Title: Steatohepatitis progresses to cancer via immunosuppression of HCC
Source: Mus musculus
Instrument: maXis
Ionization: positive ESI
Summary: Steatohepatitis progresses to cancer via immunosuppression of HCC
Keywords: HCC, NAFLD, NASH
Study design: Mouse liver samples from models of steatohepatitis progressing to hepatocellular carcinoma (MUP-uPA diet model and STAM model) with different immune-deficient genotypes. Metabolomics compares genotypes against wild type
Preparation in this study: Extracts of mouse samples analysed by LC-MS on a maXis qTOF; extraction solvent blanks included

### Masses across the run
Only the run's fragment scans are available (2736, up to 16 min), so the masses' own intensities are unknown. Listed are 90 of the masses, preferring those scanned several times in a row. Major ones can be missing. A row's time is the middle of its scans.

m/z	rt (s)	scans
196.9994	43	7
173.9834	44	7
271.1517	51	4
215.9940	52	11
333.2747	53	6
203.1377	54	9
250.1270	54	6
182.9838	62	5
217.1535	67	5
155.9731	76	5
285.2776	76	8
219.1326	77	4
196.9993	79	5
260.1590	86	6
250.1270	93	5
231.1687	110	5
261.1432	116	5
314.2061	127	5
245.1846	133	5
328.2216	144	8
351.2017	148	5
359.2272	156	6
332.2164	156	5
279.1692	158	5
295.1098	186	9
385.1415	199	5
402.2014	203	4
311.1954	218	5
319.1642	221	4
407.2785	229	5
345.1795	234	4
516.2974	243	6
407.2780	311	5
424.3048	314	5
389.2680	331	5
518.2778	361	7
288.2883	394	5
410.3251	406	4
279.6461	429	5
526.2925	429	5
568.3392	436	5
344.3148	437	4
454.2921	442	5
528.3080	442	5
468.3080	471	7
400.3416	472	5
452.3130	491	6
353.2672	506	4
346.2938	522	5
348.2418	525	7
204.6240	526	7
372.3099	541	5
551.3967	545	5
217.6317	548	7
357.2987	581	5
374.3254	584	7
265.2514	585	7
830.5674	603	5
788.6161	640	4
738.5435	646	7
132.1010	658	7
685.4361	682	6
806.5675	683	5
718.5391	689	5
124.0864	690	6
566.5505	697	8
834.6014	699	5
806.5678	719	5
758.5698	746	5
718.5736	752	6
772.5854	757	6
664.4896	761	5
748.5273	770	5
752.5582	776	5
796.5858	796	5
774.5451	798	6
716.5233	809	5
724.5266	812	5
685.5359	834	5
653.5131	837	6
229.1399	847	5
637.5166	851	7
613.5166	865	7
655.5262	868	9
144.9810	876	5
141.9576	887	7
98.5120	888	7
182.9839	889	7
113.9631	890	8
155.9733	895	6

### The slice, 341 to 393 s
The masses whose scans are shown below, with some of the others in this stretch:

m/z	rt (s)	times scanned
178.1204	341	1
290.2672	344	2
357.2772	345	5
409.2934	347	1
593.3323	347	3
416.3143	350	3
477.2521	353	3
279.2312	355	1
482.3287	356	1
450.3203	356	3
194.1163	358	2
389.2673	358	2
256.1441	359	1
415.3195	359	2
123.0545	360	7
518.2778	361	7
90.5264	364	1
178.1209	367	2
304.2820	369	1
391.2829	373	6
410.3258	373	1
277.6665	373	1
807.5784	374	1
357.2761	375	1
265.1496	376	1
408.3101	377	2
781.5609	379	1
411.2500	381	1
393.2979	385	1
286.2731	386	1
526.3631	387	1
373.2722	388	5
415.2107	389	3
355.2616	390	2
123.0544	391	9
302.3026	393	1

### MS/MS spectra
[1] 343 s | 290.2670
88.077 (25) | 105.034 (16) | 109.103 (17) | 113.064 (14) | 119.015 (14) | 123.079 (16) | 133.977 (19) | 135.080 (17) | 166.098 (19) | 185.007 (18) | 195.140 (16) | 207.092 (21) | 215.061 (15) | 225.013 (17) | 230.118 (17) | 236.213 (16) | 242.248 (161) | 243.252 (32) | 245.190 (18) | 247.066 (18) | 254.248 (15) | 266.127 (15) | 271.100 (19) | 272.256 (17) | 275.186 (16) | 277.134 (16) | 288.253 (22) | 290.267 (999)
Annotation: Ion formula probably C16H36NO3+.

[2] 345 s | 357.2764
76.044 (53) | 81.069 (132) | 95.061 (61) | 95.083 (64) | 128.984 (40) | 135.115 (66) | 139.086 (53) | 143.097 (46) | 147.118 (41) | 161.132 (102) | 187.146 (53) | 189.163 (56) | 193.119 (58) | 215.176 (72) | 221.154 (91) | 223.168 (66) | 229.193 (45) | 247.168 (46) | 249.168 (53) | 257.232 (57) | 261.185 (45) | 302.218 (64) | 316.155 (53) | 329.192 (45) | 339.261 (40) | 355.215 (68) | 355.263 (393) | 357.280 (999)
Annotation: Ion formula probably C24H37O2+. A better scan would help confirm this.

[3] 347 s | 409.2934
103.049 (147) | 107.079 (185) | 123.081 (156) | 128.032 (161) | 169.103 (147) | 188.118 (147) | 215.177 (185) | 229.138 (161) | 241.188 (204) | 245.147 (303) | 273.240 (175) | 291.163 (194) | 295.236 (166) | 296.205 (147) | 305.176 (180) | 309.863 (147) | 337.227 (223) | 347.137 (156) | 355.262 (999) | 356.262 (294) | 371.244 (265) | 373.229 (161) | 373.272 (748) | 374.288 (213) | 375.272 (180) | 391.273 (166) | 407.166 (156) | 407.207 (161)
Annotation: Ion C24H41O5+, likely [M+H]+ of C24H40O5; structure open. Some main peaks are unassigned, so the spectrum may be mixed.

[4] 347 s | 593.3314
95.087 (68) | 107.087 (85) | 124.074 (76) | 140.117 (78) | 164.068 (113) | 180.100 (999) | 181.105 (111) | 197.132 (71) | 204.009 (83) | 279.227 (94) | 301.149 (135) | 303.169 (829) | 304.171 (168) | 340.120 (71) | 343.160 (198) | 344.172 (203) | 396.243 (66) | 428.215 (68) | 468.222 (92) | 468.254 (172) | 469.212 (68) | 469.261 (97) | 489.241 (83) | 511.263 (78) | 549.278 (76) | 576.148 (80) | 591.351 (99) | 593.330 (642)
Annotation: Ion C33H45N4O6+, likely [M+H]+ of C33H44N4O6; structure open. (p = 0.88). Class: Tetrapyrroles and derivatives.
Fragment ions:
- 124.074 = C7H10NO+
- 140.117 = C7H14N3+
- 197.132 = C15H17+
- 279.227 = C13H31N2O4+
- 301.149 = C12H21N4O5+
- 303.169 = C17H23N2O3+
- 343.160 = C14H23N4O6+
- 396.243 = C27H30N3+
- 428.215 = C23H30N3O5+
- 468.254 = C31H34NO3+
- 593.330 = C33H45N4O6+ precursor
Ranked candidates for C33H44N4O6 [M+H]+:
- Urobilinogen, CCC1=C(C)C(Cc2[nH]c(Cc3[nH]c(CC4NC(=O)C(C)=C4CC)c(C)c3CCC(=O)O)c(CCC(=O)O)c2C)NC1=O 46%
- CCC1=C(C)C(Cc2[nH]c(Cc3[nH]c(CC4NC(=O)C(CC)=C4C)c(C)c3CCC(=O)O)c(CCC(=O)O)c2C)NC1=O 4%
- CCC1=C(C)C(Cc2[nH]c(Cc3[nH]c(C=C4NC(=O)C(C)C4CC)c(C)c3CCC(=O)O)c(CCC(=O)O)c2C)NC1=O 3%
- C=CC1=C(O)NC(Cc2[nH]c(Cc3[nH]c(C=C4NC(=O)C(C)C4CC)c(C)c3CCC(=O)O)c(CCC(=O)O)c2C)C1C 3%
- not listed 44%

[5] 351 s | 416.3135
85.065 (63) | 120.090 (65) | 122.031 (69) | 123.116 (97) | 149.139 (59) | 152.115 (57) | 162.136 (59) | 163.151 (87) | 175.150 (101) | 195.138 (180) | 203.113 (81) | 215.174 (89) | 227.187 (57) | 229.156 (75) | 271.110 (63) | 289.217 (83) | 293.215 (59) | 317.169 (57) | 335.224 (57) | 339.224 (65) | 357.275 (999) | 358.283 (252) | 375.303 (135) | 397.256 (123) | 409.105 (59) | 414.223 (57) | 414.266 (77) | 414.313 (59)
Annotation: Ion formula probably C26H42NO3+. (p = 0.80).
Fragment ions:
- 85.065 = C5H9O+
- 123.116 = C9H15+
- 195.138 = C12H19O2+
- 289.217 = C19H29O2+
- 357.275 = C24H37O2+
- 358.283 = C24H38O2+•

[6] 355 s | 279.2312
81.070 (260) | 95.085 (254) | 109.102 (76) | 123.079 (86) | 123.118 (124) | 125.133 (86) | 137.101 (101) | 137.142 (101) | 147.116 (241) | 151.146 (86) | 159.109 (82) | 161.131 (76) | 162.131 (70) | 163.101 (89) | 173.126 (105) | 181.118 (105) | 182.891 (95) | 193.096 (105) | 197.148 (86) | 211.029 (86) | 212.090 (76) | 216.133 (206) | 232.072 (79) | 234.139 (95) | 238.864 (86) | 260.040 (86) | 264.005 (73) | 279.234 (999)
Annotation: Fragments with one fitting formula: 147.116 C11H15+, 125.133 C9H17+, 109.102 C8H13+, 95.085 C7H11+, 81.070 C6H9+. Ranked ion formulas (unconfirmed): C18H31O2+, score 0.18.

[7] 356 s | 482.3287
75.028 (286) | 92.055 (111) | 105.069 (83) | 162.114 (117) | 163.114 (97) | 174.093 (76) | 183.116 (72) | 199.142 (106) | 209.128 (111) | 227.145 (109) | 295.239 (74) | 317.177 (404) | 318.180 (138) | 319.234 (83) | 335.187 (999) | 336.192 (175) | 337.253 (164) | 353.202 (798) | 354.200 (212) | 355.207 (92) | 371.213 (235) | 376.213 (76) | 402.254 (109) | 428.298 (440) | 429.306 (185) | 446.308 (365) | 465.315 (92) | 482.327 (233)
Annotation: Ion formula probably C27H48NO4S+. (p = 0.87). Class: Steroids and steroid derivatives.
Fragment ions:
- 105.069 = C8H9+
- 163.114 = C8H19OS+
- 174.093 = C8H16NOS+
- 183.116 = C14H15+
- 227.145 = C13H23OS+
- 317.177 = C16H29O4S+
- 353.202 = C19H31NO3S+•
- 371.213 = C19H33NO4S+•
- 428.298 = C27H42NOS+
- 429.306 = C27H43NOS+•
- 446.308 = C27H44NO2S+
- 482.327 = C27H48NO4S+ precursor

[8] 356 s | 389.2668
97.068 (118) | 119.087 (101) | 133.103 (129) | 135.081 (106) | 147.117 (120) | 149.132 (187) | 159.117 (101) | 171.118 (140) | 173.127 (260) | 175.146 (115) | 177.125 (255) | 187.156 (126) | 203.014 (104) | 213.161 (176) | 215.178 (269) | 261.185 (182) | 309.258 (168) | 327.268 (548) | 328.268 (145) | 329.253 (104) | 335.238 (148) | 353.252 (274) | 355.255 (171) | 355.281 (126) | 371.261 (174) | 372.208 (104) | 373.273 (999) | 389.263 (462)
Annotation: Composition C24H37O4+; not identified further.

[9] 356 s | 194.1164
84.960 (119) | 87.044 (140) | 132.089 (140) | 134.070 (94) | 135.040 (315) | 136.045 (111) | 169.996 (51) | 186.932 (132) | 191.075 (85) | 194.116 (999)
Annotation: Ion formula probably C11H16NO2+. A better scan would help confirm this.

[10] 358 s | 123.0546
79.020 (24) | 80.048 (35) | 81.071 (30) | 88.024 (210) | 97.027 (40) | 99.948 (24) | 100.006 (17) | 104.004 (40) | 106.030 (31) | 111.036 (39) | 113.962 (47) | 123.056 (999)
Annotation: Ion formula probably C6H7N2O+. A better scan would help confirm this.

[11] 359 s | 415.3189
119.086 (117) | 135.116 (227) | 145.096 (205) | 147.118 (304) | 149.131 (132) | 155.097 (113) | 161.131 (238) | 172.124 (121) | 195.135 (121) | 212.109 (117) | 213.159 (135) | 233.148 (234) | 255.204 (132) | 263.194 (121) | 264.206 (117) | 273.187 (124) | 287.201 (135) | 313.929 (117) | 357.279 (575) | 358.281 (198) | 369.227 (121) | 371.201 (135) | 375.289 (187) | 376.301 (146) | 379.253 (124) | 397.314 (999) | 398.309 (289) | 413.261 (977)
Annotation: Ion formula probably C27H43O3+.

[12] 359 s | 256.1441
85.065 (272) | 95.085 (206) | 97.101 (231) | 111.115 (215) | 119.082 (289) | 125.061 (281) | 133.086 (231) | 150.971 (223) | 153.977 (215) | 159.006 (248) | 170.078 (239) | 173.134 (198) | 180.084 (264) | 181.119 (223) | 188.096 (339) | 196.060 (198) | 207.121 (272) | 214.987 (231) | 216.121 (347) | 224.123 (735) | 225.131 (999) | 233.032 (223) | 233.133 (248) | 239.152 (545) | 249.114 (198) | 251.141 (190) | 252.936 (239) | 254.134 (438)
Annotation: Fragments with one fitting formula: 97.101 C7H13+, 95.085 C7H11+.

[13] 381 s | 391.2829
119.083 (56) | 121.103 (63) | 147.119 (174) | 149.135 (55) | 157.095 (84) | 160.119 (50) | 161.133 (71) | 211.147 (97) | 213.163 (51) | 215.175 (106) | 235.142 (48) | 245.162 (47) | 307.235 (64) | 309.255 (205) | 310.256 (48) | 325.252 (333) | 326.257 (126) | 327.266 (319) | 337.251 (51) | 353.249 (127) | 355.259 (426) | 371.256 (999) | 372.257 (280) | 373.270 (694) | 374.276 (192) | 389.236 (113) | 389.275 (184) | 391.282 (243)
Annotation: Composition C24H39O4+; not identified further. A better scan would help confirm this.

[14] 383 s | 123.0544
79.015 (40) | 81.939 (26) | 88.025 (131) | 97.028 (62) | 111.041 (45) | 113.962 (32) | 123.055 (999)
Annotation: Ion formula probably C6H7N2O+. A better scan would help confirm this.

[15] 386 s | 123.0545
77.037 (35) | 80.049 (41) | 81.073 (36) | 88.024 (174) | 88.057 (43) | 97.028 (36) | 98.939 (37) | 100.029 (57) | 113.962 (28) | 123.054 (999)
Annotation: Ion formula probably C6H7N2O+.

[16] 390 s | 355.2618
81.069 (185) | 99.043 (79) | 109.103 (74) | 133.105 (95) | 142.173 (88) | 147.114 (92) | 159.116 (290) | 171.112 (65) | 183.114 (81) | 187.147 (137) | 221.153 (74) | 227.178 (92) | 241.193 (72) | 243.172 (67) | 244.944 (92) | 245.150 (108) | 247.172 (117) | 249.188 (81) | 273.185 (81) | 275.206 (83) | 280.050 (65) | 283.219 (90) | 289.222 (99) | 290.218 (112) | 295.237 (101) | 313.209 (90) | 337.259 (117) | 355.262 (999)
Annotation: Composition C24H35O2+; not identified further.

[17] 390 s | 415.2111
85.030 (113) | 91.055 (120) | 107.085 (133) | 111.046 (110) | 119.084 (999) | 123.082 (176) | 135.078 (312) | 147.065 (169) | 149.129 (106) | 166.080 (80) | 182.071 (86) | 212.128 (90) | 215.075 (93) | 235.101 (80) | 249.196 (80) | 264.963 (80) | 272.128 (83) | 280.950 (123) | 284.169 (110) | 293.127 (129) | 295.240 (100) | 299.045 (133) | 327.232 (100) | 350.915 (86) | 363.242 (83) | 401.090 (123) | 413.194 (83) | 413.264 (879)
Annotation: Ion formula probably C24H31O6+. Some main peaks are unassigned, so the spectrum may be mixed.

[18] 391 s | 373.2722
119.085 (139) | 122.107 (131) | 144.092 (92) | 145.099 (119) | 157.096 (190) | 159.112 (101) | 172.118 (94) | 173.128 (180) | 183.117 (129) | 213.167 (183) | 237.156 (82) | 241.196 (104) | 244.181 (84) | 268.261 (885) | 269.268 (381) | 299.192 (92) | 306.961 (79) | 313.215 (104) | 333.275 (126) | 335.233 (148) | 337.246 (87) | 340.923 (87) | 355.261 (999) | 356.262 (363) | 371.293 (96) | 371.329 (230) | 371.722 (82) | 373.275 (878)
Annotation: Composition C24H37O3+; not identified further. Some main peaks are unassigned, so the spectrum may be mixed.

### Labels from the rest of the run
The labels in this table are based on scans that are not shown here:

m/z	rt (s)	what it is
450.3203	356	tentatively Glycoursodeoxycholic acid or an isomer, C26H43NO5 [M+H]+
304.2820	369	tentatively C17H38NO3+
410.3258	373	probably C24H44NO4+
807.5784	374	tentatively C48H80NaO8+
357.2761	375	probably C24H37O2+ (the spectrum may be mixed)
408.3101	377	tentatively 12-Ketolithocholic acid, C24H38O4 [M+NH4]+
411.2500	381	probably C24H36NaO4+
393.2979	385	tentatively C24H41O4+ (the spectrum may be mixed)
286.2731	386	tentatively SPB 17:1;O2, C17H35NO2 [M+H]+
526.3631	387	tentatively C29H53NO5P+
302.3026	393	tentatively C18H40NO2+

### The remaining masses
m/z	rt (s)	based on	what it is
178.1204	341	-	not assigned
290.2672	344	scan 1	tentatively C16H36NO3+
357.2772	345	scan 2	tentatively C24H37O2+
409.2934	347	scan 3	probably C24H40O5 [M+H]+ (the spectrum may be mixed)
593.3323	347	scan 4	probably C33H44N4O6 [M+H]+
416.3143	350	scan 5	tentatively C26H42NO3+
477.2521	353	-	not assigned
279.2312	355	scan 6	not assigned
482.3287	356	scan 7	tentatively C27H48NO4S+
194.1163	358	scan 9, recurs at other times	tentatively C11H16NO2+ (perhaps background, or a peak's tail)
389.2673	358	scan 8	probably C24H37O4+
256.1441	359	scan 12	not assigned
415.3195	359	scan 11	tentatively C27H43O3+
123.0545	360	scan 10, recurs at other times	tentatively C6H7N2O+ (perhaps background, or a peak's tail)
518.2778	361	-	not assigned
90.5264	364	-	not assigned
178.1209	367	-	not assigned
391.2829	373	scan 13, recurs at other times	probably C24H39O4+ (perhaps background, or a peak's tail)
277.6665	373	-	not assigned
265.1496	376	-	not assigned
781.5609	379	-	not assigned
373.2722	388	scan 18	probably C24H37O3+ (the spectrum may be mixed)
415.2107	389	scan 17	tentatively C24H31O6+ (the spectrum may be mixed)
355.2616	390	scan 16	probably C24H35O2+
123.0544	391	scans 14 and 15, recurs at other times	tentatively C6H7N2O+ (perhaps background, or a peak's tail)